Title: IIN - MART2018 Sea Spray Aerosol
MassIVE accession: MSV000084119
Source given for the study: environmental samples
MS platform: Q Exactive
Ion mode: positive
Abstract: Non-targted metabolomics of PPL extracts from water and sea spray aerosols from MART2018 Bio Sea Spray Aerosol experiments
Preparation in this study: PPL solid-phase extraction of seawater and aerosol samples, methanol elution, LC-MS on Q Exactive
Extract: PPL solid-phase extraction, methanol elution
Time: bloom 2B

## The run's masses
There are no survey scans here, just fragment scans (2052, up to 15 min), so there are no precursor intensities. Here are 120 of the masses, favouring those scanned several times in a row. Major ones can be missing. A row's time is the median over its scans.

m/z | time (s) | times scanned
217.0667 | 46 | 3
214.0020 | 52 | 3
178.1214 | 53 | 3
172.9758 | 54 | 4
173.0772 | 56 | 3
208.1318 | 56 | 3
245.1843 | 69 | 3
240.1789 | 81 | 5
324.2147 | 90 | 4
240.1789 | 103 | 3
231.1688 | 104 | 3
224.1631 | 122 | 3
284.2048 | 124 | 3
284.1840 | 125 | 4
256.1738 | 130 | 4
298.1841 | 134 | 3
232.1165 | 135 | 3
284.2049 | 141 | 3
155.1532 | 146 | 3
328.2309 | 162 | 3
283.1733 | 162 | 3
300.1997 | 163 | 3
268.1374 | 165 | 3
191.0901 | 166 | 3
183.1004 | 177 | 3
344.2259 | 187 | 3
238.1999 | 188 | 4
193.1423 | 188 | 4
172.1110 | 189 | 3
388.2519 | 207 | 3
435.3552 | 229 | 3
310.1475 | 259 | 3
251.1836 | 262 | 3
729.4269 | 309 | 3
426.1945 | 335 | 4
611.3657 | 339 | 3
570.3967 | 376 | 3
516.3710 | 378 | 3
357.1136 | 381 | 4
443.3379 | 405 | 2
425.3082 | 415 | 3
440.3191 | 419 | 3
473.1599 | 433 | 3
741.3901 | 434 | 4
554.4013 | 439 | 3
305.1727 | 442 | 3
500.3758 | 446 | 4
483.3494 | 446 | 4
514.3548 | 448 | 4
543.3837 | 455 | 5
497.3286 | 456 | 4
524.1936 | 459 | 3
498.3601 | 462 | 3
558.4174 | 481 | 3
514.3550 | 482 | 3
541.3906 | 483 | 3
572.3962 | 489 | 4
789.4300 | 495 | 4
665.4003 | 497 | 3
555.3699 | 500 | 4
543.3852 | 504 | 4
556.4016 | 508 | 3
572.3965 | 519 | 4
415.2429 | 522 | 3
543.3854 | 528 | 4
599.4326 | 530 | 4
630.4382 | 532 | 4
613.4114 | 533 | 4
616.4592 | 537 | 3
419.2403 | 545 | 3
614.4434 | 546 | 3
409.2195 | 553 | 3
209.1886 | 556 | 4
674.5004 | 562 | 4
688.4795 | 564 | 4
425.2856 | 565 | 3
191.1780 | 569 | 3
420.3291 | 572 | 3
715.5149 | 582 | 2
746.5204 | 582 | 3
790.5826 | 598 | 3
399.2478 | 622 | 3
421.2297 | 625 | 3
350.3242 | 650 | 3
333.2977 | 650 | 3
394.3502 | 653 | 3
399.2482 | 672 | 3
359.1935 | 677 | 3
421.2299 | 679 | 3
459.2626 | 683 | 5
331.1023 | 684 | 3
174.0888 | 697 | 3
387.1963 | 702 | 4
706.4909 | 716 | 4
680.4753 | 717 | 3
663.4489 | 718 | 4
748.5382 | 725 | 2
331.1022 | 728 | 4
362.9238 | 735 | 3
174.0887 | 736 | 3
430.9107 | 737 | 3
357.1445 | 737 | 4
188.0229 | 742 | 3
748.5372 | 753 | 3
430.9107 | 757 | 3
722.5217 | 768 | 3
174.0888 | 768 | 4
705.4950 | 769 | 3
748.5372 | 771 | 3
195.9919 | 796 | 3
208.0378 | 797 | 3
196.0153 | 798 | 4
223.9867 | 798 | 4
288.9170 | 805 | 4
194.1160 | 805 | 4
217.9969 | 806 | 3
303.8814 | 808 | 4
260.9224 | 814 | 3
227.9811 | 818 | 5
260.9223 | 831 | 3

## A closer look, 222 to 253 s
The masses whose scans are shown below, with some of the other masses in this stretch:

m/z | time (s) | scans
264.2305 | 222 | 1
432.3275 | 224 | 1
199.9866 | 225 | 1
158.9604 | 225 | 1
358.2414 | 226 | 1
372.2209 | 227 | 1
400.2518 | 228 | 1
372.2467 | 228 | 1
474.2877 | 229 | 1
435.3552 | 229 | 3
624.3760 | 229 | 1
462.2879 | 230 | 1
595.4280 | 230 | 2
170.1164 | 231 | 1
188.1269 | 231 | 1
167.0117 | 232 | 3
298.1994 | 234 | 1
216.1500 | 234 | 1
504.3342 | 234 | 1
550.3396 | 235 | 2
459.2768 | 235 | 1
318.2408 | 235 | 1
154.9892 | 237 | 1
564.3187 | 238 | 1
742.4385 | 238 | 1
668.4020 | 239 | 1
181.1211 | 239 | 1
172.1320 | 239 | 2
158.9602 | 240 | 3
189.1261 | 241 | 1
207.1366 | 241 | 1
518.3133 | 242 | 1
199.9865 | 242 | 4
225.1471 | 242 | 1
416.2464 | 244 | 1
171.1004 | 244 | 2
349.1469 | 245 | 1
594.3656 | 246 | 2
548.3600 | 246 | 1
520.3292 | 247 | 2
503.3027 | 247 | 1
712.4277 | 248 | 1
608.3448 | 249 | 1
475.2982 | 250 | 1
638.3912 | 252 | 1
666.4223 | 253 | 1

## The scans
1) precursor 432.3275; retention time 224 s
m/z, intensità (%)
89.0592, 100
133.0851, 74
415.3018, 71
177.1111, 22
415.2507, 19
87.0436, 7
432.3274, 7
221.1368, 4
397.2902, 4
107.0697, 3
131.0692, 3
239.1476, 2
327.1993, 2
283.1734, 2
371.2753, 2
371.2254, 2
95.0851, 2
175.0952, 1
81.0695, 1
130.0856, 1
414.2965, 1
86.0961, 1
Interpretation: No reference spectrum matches. Formula: undetermined. Precursor loses NH3 to 415.3018. Fragments with one fitting formula: 133.0851 C6H13O3+, 89.0592 C4H9O2+, 87.0436 C4H7O2+.

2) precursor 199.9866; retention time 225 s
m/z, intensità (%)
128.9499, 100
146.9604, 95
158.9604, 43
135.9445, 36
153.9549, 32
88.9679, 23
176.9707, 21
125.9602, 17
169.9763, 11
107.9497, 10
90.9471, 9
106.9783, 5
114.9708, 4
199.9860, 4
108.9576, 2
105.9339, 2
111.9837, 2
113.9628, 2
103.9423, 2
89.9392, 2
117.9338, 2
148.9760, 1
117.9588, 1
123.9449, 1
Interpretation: Likely inorganic or metal-containing ion.

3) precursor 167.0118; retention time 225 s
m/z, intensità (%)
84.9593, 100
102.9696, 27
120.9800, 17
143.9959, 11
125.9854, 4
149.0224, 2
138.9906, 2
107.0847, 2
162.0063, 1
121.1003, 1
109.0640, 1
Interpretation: Likely inorganic or metal-containing ion.

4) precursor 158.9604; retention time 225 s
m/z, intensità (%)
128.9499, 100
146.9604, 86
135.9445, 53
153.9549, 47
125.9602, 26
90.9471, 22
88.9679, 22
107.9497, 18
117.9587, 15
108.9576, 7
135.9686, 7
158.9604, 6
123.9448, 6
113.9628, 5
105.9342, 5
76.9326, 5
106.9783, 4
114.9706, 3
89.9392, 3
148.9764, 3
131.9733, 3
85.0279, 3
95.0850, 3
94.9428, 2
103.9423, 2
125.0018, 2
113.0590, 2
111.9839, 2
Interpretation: Likely inorganic or metal-containing ion.

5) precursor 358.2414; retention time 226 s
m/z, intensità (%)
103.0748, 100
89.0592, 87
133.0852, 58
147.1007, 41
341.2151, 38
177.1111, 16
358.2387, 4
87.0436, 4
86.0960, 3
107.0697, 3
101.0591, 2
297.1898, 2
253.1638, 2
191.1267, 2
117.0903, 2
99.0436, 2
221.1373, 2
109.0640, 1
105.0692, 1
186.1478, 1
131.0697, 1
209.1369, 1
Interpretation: [M+NH4]+ of C15H32O8, probably COCCOCCOCCOCCOCCOCCOCCO. Likely class: Organooxygen compounds.
Fragment ions:
  358.2387 = C15H36NO8+ (precursor)
  341.2151 = C15H33O8+ loss of NH3
  177.1111 = C8H17O4+
  147.1007 = C7H15O3+ (*CCOCCOCCOC)
  133.0852 = C6H13O3+
  103.0748 = C5H11O2+ (*CCOCCOC)
  89.0592 = C4H9O2+
  87.0436 = C4H7O2+
Chance of each structure for C15H32O8 [M+NH4]+:
  COCCOCCOCCOCCOCCOCCOCCO, p=0.76
  not listed, p=0.24

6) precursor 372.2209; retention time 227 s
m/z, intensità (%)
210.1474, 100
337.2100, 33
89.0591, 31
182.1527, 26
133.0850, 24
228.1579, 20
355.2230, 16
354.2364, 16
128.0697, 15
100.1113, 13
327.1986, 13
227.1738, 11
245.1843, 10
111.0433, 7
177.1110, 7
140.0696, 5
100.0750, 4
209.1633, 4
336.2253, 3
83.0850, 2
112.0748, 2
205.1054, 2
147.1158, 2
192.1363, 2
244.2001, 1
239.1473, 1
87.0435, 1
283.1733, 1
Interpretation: Tentative composition C15H34NO9+.
Fragment ions:
  327.1986 = C14H31O8+ loss of CH3NO
  228.1579 = C12H22NO3+
  210.1474 = C12H20NO2+
  182.1527 = C11H20NO+
  177.1110 = C8H17O4+
  133.0850 = C6H13O3+
  111.0433 = C6H7O2+
  89.0591 = C4H9O2+

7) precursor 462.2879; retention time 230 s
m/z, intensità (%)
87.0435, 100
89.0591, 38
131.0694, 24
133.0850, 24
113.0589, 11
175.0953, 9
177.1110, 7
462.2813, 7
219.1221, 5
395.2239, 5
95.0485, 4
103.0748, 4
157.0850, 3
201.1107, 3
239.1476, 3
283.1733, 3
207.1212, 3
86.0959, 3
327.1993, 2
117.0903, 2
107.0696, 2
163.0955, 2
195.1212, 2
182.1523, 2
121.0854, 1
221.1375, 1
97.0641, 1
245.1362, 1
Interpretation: [M+NH4]+ of C19H40O11; a weak lead is OCCOCCOCCOCCOCCOCCOCCOCCOCCOCO or something close to it.
Fragment ions:
  395.2239 = C18H35O9+
  219.1221 = C10H19O5+
  177.1110 = C8H17O4+
  175.0953 = C8H15O4+
  133.0850 = C6H13O3+
  131.0694 = C6H11O3+
  113.0589 = C6H9O2+
  95.0485 = C6H7O+
  89.0591 = C4H9O2+
  87.0435 = C4H7O2+

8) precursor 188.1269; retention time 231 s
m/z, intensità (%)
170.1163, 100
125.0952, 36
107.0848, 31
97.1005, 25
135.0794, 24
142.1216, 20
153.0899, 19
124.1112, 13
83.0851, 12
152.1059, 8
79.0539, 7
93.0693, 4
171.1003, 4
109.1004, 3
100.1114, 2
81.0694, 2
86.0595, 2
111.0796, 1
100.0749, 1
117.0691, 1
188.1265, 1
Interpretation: Tentatively 9-amino-9-oxononanoic acid, NC(=O)CCCCCCCC(=O)O (C9H17NO3, [M+H]+). Likely class: Fatty Acyls.
Fragment ions:
  188.1265 = C9H18NO3+ (precursor)
  171.1003 = C9H15O3+ loss of NH3
  170.1163 = C9H16NO2+ loss of H2O
  153.0899 = C9H13O2+ loss of H2O + NH3
  152.1059 = C9H14NO+ loss of 2 H2O
  142.1216 = C8H16NO+ loss of CH2O2
  135.0794 = C9H11O+ loss of 2 H2O + NH3
  125.0952 = C8H13O+ loss of CH5NO2
  124.1112 = C8H14N+ loss of CH2O2 + H2O
  107.0848 = C8H11+
  97.1005 = C7H13+ loss of C2H5NO3
  93.0693 = C7H9+
  83.0851 = C6H11+
  79.0539 = C6H7+
Chance of each structure for C9H17NO3 [M+H]+:
  9-amino-9-oxononanoic acid, NC(=O)CCCCCCCC(=O)O, p=0.53
  8-amino-7-oxononanoic acid, CC(N)C(=O)CCCCCC(=O)O, p=0.07
  8-amino-2-methyl-8-oxooctanoic acid, CC(CCCCCC(N)=O)C(=O)O, p=0.05
  not listed, p=0.35

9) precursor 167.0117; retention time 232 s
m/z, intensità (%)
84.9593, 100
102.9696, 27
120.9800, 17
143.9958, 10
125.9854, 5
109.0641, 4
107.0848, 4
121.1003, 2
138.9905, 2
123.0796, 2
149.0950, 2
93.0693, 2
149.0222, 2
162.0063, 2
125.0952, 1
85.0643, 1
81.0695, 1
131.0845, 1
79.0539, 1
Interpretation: Likely inorganic or metal-containing ion.

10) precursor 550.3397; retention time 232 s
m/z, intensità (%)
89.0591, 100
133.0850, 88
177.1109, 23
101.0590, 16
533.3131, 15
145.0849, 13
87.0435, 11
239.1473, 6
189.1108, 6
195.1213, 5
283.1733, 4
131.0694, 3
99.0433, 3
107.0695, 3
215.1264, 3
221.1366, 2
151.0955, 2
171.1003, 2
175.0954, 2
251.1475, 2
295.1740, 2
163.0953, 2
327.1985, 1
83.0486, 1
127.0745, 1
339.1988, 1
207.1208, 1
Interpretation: [M+NH4]+ of C23H48O13; a weak lead is OCCOCCOCCOCC(COCCOCCO)(COCCOCCO)COCCOCCO or something close to it.
Fragment ions:
  533.3131 = C23H49O13+ loss of NH3
  239.1473 = C10H23O6+
  195.1213 = C8H19O5+
  189.1108 = C9H17O4+
  177.1109 = C8H17O4+
  145.0849 = C7H13O3+
  133.0850 = C6H13O3+
  101.0590 = C5H9O2+
  89.0591 = C4H9O2+
  87.0435 = C4H7O2+

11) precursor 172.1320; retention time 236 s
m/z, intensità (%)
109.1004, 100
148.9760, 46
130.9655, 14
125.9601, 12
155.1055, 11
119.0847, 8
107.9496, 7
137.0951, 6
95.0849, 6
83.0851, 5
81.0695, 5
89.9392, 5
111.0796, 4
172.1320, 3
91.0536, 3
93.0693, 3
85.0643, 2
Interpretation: Likely formula C9H14O2 ([M+NH4]+, ion C9H18NO2+).
Fragment ions:
  172.1320 = C9H18NO2+ (precursor)
  155.1055 = C9H15O2+ loss of NH3
  137.0951 = C9H13O+ loss of H2O + NH3
  119.0847 = C9H11+ loss of 2 H2O + NH3
  109.1004 = C8H13+ loss of CH5NO2
  95.0849 = C7H11+ loss of C2H7NO2
  83.0851 = C6H11+ loss of C3H7NO2
  81.0695 = C6H9+ loss of C3H9NO2

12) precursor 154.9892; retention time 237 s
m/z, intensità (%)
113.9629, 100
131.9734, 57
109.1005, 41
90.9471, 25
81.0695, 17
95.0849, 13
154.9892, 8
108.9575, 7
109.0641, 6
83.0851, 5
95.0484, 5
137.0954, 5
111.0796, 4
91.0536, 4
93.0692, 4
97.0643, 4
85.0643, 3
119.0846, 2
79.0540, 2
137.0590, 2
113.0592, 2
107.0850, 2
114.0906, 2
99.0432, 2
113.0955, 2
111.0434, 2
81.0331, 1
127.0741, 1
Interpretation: Likely iron adduct ion: FeC4H7N2O+.

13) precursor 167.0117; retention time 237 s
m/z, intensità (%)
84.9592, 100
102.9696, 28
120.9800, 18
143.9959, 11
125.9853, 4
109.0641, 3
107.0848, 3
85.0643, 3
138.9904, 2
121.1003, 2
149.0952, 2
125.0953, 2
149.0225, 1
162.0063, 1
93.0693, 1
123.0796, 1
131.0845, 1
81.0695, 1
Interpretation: Likely inorganic or metal-containing ion.

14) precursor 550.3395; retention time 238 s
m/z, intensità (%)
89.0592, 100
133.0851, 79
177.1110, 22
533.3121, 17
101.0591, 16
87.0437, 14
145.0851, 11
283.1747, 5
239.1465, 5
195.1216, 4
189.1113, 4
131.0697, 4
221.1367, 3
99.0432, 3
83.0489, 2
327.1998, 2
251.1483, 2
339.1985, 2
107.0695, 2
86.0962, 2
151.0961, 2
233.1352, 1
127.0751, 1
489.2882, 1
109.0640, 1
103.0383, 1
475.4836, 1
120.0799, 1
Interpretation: [M+NH4]+ of C23H48O13; a weak lead is OCCOCCOCCOCC(COCCOCCO)(COCCOCCO)COCCOCCO or something close to it.
Fragment ions:
  533.3121 = C23H49O13+ loss of NH3
  239.1465 = C10H23O6+
  195.1216 = C8H19O5+
  177.1110 = C8H17O4+
  145.0851 = C7H13O3+
  133.0851 = C6H13O3+
  101.0591 = C5H9O2+
  89.0592 = C4H9O2+
  87.0437 = C4H7O2+

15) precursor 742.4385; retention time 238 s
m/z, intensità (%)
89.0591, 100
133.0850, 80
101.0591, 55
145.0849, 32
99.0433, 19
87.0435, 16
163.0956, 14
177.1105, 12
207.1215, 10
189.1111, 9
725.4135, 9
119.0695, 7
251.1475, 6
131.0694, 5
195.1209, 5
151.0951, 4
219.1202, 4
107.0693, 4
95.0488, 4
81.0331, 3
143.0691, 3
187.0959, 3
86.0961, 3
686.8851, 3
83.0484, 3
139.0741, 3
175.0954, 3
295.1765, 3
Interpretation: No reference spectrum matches. Formula: undetermined. Fragments with one fitting formula: 163.0956 C7H15O4+, 145.0849 C7H13O3+, 133.0850 C6H13O3+, 131.0694 C6H11O3+, 119.0695 C5H11O3+, 101.0591 C5H9O2+, 99.0433 C5H7O2+, 89.0591 C4H9O2+, 87.0435 C4H7O2+.

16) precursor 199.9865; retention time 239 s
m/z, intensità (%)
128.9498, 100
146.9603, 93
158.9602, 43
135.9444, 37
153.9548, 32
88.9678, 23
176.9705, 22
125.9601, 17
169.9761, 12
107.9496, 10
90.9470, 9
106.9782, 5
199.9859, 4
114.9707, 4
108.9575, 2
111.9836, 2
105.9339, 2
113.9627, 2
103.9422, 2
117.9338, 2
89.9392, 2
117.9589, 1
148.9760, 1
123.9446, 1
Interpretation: Likely inorganic or metal-containing ion.

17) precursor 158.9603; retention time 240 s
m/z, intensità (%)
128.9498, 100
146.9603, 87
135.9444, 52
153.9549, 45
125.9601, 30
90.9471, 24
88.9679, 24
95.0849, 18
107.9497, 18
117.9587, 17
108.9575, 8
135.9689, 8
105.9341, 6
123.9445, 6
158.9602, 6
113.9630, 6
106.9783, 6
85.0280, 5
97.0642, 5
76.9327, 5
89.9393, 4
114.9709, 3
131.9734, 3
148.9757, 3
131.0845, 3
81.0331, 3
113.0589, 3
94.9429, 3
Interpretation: Likely inorganic or metal-containing ion.

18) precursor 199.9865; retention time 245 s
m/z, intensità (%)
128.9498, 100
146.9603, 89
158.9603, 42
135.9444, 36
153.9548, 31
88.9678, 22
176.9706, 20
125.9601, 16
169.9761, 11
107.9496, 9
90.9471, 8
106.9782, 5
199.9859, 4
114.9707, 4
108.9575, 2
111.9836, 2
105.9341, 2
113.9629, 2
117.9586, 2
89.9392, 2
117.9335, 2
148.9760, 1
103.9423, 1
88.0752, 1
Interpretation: Likely inorganic or metal-containing ion.

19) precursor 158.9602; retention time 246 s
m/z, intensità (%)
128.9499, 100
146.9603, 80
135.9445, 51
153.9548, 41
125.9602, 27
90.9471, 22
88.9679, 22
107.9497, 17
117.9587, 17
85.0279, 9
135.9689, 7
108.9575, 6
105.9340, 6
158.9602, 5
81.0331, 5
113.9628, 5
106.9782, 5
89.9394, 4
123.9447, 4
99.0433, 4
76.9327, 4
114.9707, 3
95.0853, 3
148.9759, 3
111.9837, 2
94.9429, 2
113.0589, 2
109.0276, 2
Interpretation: Likely inorganic or metal-containing ion.

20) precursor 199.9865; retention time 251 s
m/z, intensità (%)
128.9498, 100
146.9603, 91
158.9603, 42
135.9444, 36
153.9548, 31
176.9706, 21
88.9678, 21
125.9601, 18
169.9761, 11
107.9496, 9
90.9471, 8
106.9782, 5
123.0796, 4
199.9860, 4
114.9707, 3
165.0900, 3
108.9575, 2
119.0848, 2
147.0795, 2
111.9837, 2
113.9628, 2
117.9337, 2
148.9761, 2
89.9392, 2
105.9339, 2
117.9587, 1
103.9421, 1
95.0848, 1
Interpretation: Likely inorganic or metal-containing ion.

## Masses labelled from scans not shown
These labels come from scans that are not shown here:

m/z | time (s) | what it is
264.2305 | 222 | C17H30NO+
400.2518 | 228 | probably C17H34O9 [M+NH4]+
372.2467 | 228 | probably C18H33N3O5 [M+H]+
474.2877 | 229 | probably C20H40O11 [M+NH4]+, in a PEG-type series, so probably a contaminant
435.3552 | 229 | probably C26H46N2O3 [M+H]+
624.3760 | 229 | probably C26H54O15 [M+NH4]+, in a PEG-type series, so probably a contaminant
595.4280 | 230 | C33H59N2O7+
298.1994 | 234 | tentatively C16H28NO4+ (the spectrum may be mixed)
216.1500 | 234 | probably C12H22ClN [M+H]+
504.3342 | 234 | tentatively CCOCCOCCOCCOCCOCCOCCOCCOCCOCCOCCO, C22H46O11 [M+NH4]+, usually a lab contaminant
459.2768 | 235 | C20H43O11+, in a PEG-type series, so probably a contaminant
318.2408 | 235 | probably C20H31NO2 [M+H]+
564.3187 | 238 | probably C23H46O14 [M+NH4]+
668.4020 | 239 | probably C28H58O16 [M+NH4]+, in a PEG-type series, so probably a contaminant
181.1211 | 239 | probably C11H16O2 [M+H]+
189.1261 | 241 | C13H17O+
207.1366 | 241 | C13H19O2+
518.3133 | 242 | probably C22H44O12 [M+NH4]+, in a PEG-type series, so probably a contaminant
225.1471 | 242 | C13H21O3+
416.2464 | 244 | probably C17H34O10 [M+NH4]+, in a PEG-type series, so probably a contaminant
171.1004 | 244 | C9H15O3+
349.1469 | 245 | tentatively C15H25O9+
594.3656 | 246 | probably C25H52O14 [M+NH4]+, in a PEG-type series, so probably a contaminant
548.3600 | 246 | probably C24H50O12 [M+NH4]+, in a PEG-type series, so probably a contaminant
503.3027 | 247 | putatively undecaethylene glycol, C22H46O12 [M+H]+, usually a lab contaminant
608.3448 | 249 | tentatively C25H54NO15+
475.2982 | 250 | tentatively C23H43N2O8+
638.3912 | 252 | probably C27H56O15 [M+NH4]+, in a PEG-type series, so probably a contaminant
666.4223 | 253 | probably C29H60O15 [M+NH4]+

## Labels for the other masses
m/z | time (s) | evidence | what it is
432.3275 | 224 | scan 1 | not assigned
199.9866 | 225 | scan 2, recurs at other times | probably an inorganic or metal-containing ion (perhaps background, or a peak's tail)
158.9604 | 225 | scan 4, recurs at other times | probably an inorganic or metal-containing ion (perhaps background, or a peak's tail)
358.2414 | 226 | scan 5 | likely COCCOCCOCCOCCOCCOCCOCCO, C15H32O8 [M+NH4]+, usually a lab contaminant
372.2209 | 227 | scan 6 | tentatively C15H34NO9+, in a PEG-type series, so probably a contaminant
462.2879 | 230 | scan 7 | tentatively OCCOCCOCCOCCOCCOCCOCCOCCOCCOCO or an isomer, C19H40O11 [M+NH4]+, usually a lab contaminant
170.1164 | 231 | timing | probably [M+H-H2O]+ of the molecule that gives 188.1269 (tentatively 9-amino-9-oxononanoic acid)
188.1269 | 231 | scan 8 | tentatively 9-amino-9-oxononanoic acid, C9H17NO3 [M+H]+
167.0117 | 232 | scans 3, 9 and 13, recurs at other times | probably an inorganic or metal-containing ion (perhaps background, or a peak's tail)
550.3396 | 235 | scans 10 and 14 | tentatively OCCOCCOCCOCC(COCCOCCO)(COCCOCCO)COCCOCCO or an isomer, C23H48O13 [M+NH4]+, usually a lab contaminant
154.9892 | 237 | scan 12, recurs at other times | probably an iron adduct ion (perhaps background, or a peak's tail)
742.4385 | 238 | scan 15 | not assigned
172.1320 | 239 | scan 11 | probably C9H14O2 [M+NH4]+
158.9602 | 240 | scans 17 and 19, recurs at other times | probably an inorganic or metal-containing ion (perhaps background, or a peak's tail)
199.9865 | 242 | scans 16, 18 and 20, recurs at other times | probably an inorganic or metal-containing ion (perhaps background, or a peak's tail)
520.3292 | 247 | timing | probably [M+NH4]+ of the molecule that gives 503.3027 (putatively undecaethylene glycol), usually a lab contaminant
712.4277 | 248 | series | probably a PEG-type polymer or detergent, one of a series with steps of C2H4O

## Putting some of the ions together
- At 231 s, 2 masses probably come from one molecule, tentatively 9-amino-9-oxononanoic acid (C9H17NO3): 188.1269 [M+H]+ and 170.1164 [M+H-H2O]+.
- At 247 s, 2 masses probably come from one molecule, putatively undecaethylene glycol (C22H46O12), usually a lab contaminant: 503.3027 [M+H]+ and 520.3292 [M+NH4]+.